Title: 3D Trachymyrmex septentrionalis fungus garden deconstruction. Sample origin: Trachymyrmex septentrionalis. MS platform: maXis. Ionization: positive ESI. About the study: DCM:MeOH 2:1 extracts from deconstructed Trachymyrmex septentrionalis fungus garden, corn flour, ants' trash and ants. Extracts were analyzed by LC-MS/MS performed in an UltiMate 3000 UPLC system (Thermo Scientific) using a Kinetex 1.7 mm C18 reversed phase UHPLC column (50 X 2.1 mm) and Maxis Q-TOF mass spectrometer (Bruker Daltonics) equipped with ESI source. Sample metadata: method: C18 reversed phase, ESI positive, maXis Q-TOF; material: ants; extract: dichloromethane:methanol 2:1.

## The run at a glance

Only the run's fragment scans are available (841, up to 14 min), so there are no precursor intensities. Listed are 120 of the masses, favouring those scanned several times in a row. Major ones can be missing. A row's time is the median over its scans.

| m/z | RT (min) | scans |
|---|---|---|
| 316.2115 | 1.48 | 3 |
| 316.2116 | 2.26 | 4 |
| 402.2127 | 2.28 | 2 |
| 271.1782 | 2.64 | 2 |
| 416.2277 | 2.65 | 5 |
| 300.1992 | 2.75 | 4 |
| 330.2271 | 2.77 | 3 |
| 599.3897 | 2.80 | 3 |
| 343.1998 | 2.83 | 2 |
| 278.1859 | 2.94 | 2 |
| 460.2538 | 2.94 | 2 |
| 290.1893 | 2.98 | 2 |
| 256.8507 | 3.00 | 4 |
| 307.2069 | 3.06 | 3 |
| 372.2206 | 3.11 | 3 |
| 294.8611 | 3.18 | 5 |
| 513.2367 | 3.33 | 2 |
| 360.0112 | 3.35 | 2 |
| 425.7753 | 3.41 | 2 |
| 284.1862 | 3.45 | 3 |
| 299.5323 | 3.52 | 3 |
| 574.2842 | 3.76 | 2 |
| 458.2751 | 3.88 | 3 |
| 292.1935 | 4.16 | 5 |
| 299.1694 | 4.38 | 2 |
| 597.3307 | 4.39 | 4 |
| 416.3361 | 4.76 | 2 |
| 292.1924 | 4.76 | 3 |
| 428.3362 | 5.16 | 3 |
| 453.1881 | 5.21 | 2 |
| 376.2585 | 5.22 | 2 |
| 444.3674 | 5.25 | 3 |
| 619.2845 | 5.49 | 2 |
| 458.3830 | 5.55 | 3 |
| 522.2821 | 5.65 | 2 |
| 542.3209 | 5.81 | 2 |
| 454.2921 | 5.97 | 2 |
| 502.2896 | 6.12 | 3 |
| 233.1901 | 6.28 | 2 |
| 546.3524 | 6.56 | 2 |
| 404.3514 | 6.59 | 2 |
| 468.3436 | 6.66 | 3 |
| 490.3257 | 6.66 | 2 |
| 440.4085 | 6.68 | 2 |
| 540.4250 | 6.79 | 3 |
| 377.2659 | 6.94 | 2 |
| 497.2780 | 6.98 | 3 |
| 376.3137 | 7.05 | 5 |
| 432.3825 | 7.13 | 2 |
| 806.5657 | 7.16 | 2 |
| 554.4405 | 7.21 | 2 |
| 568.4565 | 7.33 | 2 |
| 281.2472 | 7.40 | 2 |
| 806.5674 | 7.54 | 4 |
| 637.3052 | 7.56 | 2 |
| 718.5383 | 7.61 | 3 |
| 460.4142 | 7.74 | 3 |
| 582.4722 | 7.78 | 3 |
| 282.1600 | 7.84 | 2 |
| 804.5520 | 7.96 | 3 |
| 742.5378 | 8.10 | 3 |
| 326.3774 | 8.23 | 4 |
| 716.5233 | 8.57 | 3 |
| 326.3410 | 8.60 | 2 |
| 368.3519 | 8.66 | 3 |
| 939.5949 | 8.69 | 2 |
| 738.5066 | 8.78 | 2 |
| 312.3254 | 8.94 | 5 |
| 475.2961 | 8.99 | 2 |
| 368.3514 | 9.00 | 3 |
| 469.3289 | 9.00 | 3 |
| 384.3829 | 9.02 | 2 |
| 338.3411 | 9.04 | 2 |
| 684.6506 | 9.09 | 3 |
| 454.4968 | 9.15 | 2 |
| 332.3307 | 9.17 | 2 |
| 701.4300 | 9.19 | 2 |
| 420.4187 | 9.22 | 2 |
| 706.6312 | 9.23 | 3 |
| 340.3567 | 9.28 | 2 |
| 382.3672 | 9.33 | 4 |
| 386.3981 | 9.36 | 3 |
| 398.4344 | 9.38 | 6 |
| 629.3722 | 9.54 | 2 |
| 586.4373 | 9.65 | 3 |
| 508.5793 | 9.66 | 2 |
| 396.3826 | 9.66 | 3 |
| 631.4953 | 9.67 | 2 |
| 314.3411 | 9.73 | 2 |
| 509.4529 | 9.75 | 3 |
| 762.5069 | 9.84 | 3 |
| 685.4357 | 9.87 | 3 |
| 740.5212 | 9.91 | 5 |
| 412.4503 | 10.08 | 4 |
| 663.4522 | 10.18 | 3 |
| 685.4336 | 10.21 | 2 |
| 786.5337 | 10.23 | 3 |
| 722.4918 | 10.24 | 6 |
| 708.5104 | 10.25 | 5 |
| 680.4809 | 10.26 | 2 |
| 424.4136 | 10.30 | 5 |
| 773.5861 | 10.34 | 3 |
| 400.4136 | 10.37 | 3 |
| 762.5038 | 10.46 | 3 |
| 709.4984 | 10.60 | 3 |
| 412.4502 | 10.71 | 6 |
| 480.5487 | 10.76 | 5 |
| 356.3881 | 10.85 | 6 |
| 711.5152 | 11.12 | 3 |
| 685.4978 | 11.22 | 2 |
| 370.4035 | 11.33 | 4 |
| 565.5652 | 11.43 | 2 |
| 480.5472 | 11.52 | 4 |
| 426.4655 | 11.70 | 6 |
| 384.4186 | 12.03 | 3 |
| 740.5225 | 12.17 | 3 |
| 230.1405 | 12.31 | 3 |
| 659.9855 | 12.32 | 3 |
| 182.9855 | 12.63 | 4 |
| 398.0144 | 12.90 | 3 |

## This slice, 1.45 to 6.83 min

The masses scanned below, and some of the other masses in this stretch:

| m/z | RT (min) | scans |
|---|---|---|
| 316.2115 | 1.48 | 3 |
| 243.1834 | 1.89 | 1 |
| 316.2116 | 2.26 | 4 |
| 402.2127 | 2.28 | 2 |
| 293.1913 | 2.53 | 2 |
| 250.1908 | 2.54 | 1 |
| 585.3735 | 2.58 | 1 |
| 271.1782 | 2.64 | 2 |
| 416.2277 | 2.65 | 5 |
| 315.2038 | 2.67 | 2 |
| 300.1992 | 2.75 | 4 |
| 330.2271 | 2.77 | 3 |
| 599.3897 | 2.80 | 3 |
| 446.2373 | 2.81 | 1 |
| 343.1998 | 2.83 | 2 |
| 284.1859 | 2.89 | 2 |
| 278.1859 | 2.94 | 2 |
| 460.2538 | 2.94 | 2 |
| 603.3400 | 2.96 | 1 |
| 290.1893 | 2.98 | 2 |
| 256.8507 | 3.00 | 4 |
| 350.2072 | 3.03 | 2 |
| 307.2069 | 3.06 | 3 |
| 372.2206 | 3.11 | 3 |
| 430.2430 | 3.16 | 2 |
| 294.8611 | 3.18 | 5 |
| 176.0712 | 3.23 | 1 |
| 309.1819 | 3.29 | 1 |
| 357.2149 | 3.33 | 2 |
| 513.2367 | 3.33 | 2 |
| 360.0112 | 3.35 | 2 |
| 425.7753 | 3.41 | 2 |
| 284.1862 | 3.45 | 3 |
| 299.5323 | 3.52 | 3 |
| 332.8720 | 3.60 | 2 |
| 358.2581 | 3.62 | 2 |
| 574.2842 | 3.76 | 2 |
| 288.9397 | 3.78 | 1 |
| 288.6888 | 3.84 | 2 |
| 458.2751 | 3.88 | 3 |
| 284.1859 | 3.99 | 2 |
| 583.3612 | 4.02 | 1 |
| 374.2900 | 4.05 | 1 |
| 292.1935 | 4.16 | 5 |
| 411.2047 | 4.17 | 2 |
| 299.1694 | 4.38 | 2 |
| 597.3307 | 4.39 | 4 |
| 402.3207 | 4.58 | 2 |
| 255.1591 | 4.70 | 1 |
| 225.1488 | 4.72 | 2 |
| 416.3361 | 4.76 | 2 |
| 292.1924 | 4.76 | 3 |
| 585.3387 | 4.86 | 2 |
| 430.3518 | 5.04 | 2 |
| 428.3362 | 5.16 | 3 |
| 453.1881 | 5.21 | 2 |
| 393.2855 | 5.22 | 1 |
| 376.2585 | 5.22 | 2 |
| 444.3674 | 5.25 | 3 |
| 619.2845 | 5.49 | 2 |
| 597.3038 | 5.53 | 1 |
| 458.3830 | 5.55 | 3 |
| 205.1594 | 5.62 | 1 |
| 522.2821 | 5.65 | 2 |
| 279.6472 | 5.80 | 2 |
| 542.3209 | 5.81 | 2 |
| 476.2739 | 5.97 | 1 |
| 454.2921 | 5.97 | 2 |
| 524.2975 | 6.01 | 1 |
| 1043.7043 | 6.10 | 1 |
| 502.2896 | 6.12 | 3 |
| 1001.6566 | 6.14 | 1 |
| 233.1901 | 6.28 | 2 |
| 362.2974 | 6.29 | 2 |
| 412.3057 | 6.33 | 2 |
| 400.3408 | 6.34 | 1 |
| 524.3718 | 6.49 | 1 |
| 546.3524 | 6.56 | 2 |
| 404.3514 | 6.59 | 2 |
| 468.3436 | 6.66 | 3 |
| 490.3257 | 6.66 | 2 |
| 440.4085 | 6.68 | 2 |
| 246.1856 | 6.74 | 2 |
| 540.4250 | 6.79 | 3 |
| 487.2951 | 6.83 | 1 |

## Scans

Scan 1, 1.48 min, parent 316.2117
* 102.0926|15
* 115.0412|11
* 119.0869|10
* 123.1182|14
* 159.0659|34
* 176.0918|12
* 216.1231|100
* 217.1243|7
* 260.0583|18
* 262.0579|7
[M+H]+ of C16H29NO5; best candidate, uncertain: COC(=O)CCC(=O)OCCN1C(C)(C)CC(O)CC1(C)C.
Peaks:
  m/z 102.0926 C5H12NO+
  m/z 115.0412 C8H5N+•
  m/z 119.0869 C9H11+
  m/z 123.1182 C9H15+
  m/z 159.0659 C7H11O4+
  m/z 176.0918 C7H14NO4+
  m/z 216.1231 C10H18NO4+
Candidates for C16H29NO5 [M+H]+, with the chance of each:
  60% COC(=O)CCC(=O)OCCN1C(C)(C)CC(O)CC1(C)C
  40% something else

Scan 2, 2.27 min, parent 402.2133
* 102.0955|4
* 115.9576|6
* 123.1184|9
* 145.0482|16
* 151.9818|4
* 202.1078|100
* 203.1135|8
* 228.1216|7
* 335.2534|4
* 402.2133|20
Ion C20H28N5O4+, likely [M+H]+ of C20H27N5O4; structure open. This scan alone may not settle the call.
Peaks:
  m/z 202.1078 C9H16NO4+
  m/z 402.2133 C20H28N5O4+ precursor

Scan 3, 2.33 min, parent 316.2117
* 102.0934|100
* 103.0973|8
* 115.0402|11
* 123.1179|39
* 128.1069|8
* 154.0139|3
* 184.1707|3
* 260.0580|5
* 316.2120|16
Composition C16H30NO5+; not identified further. This scan alone may not settle the call. Much of the strong signal is not assigned to this ion.

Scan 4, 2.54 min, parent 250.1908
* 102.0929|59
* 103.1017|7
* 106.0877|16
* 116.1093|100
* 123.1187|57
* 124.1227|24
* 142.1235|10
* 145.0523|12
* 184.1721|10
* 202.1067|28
By mass alone: 142.1235 C8H16NO+.

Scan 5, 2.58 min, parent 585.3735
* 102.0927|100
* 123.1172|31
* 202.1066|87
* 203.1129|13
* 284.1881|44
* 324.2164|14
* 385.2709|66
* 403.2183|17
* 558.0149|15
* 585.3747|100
Tentative composition C30H53N2O9+.
Peaks:
  m/z 102.0927 C5H12NO+
  m/z 123.1172 C9H15+
  m/z 284.1881 C15H26NO4+
  m/z 324.2164 C18H30NO4+
  m/z 385.2709 C20H37N2O5+
  m/z 585.3747 C30H53N2O9+ precursor

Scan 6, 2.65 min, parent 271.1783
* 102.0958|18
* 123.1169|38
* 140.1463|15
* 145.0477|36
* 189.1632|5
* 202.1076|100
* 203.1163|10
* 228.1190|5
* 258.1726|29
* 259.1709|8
Losses from the precursor: C5H8 to 203.1163. By mass alone: 123.1169 C9H15+.

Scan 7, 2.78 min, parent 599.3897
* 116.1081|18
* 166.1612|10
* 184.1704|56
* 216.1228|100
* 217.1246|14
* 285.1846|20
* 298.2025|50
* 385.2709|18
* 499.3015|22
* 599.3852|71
By mass alone: 116.1081 C6H14NO+.

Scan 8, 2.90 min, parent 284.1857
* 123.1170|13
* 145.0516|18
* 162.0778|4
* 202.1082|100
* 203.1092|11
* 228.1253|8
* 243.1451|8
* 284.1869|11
Tentative composition C15H26NO4+. This scan alone may not settle the call.
Peaks:
  m/z 123.1170 C9H15+
  m/z 202.1082 C9H16NO4+ loss of C6H10
  m/z 228.1253 C11H18NO4+ loss of C4H8
  m/z 284.1869 C15H26NO4+ precursor

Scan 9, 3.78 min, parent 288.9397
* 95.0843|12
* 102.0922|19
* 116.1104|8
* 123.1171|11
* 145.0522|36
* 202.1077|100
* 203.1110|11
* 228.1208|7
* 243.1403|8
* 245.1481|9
No annotation.

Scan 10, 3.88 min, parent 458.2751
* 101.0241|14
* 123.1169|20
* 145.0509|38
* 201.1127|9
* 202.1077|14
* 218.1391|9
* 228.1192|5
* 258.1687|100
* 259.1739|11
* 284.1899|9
By mass alone: 123.1169 C9H15+, 101.0241 C4H5O3+.

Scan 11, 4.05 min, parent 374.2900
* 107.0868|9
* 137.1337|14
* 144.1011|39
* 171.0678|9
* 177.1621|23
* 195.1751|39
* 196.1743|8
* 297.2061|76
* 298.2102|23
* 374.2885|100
Tentative composition C20H40NO5+.
Peaks:
  m/z 107.0868 C8H11+
  m/z 137.1337 C10H17+
  m/z 195.1751 C13H23O+
  m/z 297.2061 C17H29O4+
  m/z 374.2885 C20H40NO5+ precursor

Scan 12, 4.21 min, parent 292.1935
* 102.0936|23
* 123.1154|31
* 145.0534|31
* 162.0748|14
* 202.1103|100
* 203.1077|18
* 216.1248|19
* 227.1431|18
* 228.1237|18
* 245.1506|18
No confident match or formula.

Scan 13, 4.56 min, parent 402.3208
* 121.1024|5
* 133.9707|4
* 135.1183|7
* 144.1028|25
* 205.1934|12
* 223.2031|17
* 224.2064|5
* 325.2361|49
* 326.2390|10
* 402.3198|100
Composition C22H44NO5+; not identified further.

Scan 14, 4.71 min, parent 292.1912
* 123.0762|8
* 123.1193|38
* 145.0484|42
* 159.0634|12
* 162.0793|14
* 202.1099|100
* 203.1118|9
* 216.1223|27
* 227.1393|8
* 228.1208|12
Tentative composition C17H26NO3+. This scan alone may not settle the call. Much of the strong signal is not assigned to this ion.

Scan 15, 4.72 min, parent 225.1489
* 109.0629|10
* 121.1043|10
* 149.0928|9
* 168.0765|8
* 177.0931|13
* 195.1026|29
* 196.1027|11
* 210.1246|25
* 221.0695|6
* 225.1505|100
Tentative composition C13H21O3+.

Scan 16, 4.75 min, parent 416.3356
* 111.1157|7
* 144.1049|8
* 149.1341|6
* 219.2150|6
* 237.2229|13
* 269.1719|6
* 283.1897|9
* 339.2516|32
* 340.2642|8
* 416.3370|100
Tentative composition C23H46NO5+.

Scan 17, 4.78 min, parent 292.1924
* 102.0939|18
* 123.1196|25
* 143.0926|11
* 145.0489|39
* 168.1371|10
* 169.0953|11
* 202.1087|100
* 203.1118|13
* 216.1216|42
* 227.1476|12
Tentative composition C17H26NO3+. This scan alone may not settle the call. Much of the strong signal is not assigned to this ion.

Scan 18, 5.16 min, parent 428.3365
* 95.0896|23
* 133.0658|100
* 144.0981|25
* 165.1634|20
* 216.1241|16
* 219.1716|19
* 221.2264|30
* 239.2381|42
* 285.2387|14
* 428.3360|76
No confident match or formula.

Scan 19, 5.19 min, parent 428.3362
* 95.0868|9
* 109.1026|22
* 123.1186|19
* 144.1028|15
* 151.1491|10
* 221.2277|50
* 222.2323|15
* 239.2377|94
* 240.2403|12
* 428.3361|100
Tentative composition C24H46NO5+. This spectrum alone may not be enough to confirm it.
Peaks:
  m/z 95.0868 C7H11+
  m/z 109.1026 C8H13+
  m/z 151.1491 C11H19+
  m/z 221.2277 C16H29+
  m/z 239.2377 C16H31O+
  m/z 428.3361 C24H46NO5+ precursor

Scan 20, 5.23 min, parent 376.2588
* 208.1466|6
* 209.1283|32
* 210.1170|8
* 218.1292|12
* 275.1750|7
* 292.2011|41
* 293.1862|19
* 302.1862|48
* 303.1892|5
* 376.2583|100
[M+H]+ of C21H33N3O3; best candidate, uncertain: CC(C)(C)C(=O)Nc1cc(NC(=O)C(C)(C)C)cc(NC(=O)C(C)(C)C)c1. Class: Benzene and substituted derivatives.
Peaks:
  m/z 209.1283 C11H17N2O2+
  m/z 218.1292 C12H16N3O+
  m/z 275.1750 C16H23N2O2+
  m/z 292.2011 C16H26N3O2+ loss of C5H8O
  m/z 293.1862 C16H25N2O3+ loss of C5H9N
  m/z 302.1862 C17H24N3O2+ loss of C4H10O
  m/z 376.2583 C21H34N3O3+ precursor
Candidates for C21H33N3O3 [M+H]+, with the chance of each:
  69% CC(C)(C)C(=O)Nc1cc(NC(=O)C(C)(C)C)cc(NC(=O)C(C)(C)C)c1
  31% something else

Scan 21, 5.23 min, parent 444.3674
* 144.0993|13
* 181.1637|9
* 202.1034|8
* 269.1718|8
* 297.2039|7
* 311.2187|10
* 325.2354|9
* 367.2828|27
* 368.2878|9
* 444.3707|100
Composition C25H50NO5+; not identified further.

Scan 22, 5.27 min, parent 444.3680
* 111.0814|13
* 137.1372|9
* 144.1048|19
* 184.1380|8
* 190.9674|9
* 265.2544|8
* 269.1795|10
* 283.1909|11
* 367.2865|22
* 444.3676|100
Tentative composition C25H50NO5+.

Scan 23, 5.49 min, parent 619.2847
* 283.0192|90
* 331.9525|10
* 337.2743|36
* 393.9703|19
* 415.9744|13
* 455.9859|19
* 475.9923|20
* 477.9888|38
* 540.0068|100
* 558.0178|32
Tentative composition C27H49NaO12P+. Much of the strong signal is not assigned to this ion.

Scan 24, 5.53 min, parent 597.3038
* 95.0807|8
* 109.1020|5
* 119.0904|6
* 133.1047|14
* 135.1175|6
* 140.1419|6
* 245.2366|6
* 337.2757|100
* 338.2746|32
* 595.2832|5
Likely the lipid LPI 18:2 (C27H49O12P, [M+H]+).
Peaks:
  m/z 109.1020 C8H13+
  m/z 135.1175 C10H15+
  m/z 337.2757 C21H37O3+

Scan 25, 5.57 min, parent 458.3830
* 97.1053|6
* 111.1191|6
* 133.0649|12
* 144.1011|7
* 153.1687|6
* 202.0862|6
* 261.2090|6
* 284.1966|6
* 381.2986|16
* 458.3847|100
No annotation.

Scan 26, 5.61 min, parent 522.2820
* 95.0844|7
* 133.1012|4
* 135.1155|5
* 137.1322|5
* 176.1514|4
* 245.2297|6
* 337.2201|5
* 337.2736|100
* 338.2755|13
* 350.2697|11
Tentatively the lipid LPS 18:2 (C24H44NO9P, [M+H]+).
Peaks:
  m/z 133.1012 C10H13+
  m/z 137.1322 C10H17+
  m/z 337.2736 C21H37O3+
  m/z 350.2697 C21H36NO3+

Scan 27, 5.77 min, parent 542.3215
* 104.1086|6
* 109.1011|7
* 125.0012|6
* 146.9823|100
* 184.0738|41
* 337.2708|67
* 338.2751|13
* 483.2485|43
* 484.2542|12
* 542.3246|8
Ion C26H50NNaO7P+, likely [M+Na]+ of C26H50NO7P; structure open. Class: Glycerophospholipids.
Peaks:
  m/z 109.1011 C8H13+
  m/z 146.9823 C2H5NaO4P+
  m/z 337.2708 C19H38NaO3+
  m/z 483.2485 C23H41NaO7P+ loss of C3H9N
  m/z 542.3246 C26H50NNaO7P+ precursor

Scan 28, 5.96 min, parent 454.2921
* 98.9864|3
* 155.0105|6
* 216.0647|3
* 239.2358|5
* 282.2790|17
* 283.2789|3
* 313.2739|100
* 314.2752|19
Fragments are those of a lysophosphatidylethanolamine. Mass fits LPE 16:0, C21H44NO7P, as [M+H]+.
Peaks:
  m/z 155.0105 C3H8O5P+
  m/z 282.2790 C18H36NO+
  m/z 313.2739 C19H37O3+

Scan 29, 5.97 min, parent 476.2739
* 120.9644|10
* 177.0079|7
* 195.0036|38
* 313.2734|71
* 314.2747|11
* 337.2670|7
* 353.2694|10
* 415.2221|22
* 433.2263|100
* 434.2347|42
Appears at about the same time as scan 28, and the two masses fit one molecule, C21H44NO7P, as [M+H]+ there and [M+Na]+ here. The ion is then C21H44NNaO7P+.

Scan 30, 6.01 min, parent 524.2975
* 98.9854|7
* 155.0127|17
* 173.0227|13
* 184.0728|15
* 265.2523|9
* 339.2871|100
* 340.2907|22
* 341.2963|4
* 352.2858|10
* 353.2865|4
Tentatively the lipid LPS 18:1 (C24H46NO9P, [M+H]+).

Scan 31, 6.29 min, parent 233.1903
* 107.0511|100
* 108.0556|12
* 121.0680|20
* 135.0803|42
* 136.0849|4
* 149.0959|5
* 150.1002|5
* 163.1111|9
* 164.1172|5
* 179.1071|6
Tentative composition C16H25O+. This spectrum alone may not be enough to confirm it. Much of the strong signal is not assigned to this ion.

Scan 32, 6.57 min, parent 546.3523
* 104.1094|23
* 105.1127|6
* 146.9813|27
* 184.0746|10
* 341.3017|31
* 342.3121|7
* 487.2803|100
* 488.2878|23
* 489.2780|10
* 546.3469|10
Tentatively the lipid LPC 18:0 (C26H54NO7P, [M+Na]+).
Peaks:
  m/z 146.9813 C2H5NaO4P+
  m/z 487.2803 C23H45NaO7P+ loss of C3H9N

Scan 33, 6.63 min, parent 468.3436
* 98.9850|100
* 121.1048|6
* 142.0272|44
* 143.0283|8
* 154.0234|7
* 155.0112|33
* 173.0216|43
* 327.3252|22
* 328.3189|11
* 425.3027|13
Likely the lipid LPE O-18:0 (C23H50NO6P, [M+H]+).
Peaks:
  m/z 98.9850 H4O4P+
  m/z 142.0272 C2H9NO4P+
  m/z 155.0112 C3H8O5P+
  m/z 173.0216 C3H10O6P+
  m/z 327.3252 C21H43O2+
  m/z 425.3027 C21H46O6P+ loss of C2H5N

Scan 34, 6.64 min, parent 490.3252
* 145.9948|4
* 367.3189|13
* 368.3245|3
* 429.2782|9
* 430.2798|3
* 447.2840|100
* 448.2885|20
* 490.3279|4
Appears at about the same time as scan 33, and the two masses fit one molecule, C23H50NO6P, as [M+H]+ there and [M+Na]+ here. Likely the lipid LPE O-18:0 (C23H50NO6P, [M+Na]+).
Peaks:
  m/z 367.3189 C21H44NaO3+
  m/z 429.2782 C21H43NaO5P+ loss of C2H7NO
  m/z 447.2840 C21H45NaO6P+ loss of C2H5N
  m/z 490.3279 C23H50NNaO6P+ precursor

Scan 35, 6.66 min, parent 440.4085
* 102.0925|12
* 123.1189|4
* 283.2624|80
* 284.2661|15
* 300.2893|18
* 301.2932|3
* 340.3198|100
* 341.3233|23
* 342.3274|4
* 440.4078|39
Ion C27H54NO3+, likely [M+H]+ of C27H53NO3; structure open.

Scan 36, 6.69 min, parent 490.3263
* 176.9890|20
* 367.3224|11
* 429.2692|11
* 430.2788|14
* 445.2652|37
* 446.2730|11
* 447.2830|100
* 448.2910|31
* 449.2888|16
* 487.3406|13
Appears at about the same time as scan 33, and the two masses fit one molecule, C23H50NO6P, as [M+H]+ there and [M+Na]+ here. So this ion is probably C23H50NNaO6P+.

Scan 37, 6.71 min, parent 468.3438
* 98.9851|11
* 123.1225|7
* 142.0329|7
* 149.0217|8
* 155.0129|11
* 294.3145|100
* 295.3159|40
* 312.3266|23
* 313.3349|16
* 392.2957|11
Likely the lipid LPE O-18:0 (C23H50NO6P, [M+H]+).
Peaks:
  m/z 98.9851 H4O4P+
  m/z 294.3145 C20H40N+
  m/z 312.3266 C20H42NO+
  m/z 392.2957 C20H43NO4P+ loss of C3H8O2

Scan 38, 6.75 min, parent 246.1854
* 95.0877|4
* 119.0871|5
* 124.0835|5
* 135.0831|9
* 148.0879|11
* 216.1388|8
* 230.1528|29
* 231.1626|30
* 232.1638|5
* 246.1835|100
Unknown.

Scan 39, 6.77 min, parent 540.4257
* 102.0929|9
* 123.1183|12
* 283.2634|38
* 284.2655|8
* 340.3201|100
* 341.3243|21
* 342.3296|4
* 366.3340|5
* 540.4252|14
Ion C31H58NO6+, likely [M+H]+ of C31H57NO6; structure open. Class: Fatty Acyls.
Peaks:
  m/z 123.1183 C9H15+
  m/z 283.2634 C18H35O2+
  m/z 340.3201 C21H42NO2+
Candidates for C31H57NO6 [M+H]+, with the chance of each:
  23% CCCCCCCCCCCCCCCC(=O)OCCN1C(C)(C)CC(OC(=O)CCC(=O)O)CC1(C)C (in silico)
  77% something else

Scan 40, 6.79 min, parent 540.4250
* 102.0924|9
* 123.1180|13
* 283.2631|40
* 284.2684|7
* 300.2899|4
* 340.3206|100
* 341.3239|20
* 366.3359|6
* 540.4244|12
Ion C31H58NO6+, likely [M+H]+ of C31H57NO6; structure open. Class: Fatty Acyls.
Peaks:
  m/z 102.0924 C5H12NO+
  m/z 123.1180 C9H15+
  m/z 283.2631 C18H35O2+
  m/z 340.3206 C21H42NO2+
  m/z 366.3359 C23H44NO2+
  m/z 540.4244 C31H58NO6+ precursor
Candidates for C31H57NO6 [M+H]+, with the chance of each:
  23% CCCCCCCCCCCCCCCC(=O)OCCN1C(C)(C)CC(OC(=O)CCC(=O)O)CC1(C)C (in silico)
  77% something else

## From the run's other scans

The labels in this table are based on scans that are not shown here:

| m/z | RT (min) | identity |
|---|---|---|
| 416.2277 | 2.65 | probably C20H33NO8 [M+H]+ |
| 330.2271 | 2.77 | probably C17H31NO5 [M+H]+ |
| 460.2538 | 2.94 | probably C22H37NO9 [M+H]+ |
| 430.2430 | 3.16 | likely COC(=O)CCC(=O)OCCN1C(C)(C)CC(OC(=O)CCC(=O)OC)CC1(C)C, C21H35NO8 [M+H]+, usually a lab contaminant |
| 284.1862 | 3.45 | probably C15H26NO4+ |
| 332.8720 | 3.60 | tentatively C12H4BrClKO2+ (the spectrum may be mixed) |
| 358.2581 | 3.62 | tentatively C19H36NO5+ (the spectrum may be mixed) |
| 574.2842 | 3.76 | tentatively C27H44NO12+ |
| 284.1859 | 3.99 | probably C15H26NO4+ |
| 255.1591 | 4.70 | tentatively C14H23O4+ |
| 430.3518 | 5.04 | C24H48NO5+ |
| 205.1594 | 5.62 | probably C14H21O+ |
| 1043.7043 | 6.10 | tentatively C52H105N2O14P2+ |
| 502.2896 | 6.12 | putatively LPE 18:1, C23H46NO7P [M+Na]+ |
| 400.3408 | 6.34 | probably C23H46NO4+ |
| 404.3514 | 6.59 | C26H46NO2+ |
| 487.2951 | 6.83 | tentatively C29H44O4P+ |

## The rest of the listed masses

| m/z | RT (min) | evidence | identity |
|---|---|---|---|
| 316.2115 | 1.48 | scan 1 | tentatively COC(=O)CCC(=O)OCCN1C(C)(C)CC(O)CC1(C)C, C16H29NO5 [M+H]+, usually a lab contaminant |
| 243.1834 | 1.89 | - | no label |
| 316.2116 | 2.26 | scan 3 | probably C16H30NO5+ (the spectrum may be mixed) |
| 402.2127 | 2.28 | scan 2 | probably C20H27N5O4 [M+H]+ |
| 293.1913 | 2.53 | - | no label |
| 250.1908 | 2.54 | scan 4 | no label |
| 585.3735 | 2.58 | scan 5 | tentatively C30H53N2O9+ |
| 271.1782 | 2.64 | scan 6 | no label |
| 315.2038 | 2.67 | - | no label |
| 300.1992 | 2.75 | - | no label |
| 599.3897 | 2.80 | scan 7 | no label |
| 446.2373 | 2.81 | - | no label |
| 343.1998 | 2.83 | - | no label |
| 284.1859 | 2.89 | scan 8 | tentatively C15H26NO4+ |
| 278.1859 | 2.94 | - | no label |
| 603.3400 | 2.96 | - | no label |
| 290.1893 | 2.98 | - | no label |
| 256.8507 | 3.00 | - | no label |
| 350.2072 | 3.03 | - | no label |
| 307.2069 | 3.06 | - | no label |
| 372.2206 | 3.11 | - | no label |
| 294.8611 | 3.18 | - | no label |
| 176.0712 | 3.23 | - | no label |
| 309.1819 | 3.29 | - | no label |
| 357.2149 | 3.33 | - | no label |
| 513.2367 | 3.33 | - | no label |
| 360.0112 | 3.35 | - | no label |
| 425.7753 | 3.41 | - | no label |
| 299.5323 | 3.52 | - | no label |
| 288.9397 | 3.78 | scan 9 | no label |
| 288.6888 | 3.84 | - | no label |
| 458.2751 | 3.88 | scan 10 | no label |
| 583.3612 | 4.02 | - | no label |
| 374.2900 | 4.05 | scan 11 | tentatively C20H40NO5+ |
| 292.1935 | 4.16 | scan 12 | no label |
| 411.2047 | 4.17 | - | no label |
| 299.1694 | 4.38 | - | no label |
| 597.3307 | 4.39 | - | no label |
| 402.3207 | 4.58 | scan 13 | probably C22H44NO5+ |
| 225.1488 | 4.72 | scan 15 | tentatively C13H21O3+ |
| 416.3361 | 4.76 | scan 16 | tentatively C23H46NO5+ |
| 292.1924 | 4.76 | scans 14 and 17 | tentatively C17H26NO3+ (the spectrum may be mixed) |
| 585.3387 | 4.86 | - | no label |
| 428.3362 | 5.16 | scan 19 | tentatively C24H46NO5+ |
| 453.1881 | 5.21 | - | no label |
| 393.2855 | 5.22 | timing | probably [M+NH4]+ of the molecule that gives 376.2585 (C21H33N3O3), usually a lab contaminant |
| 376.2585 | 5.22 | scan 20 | tentatively CC(C)(C)C(=O)Nc1cc(NC(=O)C(C)(C)C)cc(NC(=O)C(C)(C)C)c1, C21H33N3O3 [M+H]+, usually a lab contaminant |
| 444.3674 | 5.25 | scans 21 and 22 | probably C25H50NO5+ |
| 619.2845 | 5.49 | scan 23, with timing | probably [M+Na]+ of the molecule that gives 597.3038 (likely LPI 18:2) |
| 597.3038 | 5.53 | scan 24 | likely LPI 18:2, C27H49O12P [M+H]+ |
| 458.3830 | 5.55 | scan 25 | no label |
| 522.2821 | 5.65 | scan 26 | tentatively LPS 18:2, C24H44NO9P [M+H]+ |
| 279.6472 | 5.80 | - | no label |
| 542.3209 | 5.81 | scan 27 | probably C26H50NO7P [M+Na]+ |
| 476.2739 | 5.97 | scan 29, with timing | probably [M+Na]+ of the molecule that gives 454.2921 (LPE 16:0) |
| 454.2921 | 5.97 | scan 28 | LPE 16:0, C21H44NO7P [M+H]+ |
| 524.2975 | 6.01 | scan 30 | tentatively LPS 18:1, C24H46NO9P [M+H]+ |
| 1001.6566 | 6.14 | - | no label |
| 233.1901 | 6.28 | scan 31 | tentatively C16H25O+ (the spectrum may be mixed) |
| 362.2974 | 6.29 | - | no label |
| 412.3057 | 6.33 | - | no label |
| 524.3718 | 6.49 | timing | probably [M+H]+ of the molecule that gives 546.3524 (tentatively LPC 18:0) |
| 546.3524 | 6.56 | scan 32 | tentatively LPC 18:0, C26H54NO7P [M+Na]+ |
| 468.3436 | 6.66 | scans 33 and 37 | likely LPE O-18:0, C23H50NO6P [M+H]+ |
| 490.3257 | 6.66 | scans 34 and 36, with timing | probably [M+Na]+ of the molecule that gives 468.3436 (likely LPE O-18:0) |
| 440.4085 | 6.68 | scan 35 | probably C27H53NO3 [M+H]+ |
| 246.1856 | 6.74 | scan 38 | no label |
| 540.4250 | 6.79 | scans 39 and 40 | probably C31H57NO6 [M+H]+ |

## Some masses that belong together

- At 5.22 min, 2 masses probably come from one molecule, tentatively CC(C)(C)C(=O)Nc1cc(NC(=O)C(C)(C)C)cc(NC(=O)C(C)(C)C)c1 (C21H33N3O3), usually a lab contaminant: 376.2585 [M+H]+ and 393.2855 [M+NH4]+.
- At 5.53 min, 2 masses probably come from one molecule, likely LPI 18:2 (C27H49O12P): 597.3038 [M+H]+ and 619.2845 [M+Na]+.
- At 5.97 min, 2 masses probably come from one molecule, LPE 16:0 (C21H44NO7P): 454.2921 [M+H]+ and 476.2739 [M+Na]+.
- At 6.56 min, 2 masses probably come from one molecule, tentatively LPC 18:0 (C26H54NO7P): 546.3524 [M+Na]+ and 524.3718 [M+H]+.
- At 6.66 min, 2 masses probably come from one molecule, likely LPE O-18:0 (C23H50NO6P): 468.3436 [M+H]+ and 490.3257 [M+Na]+.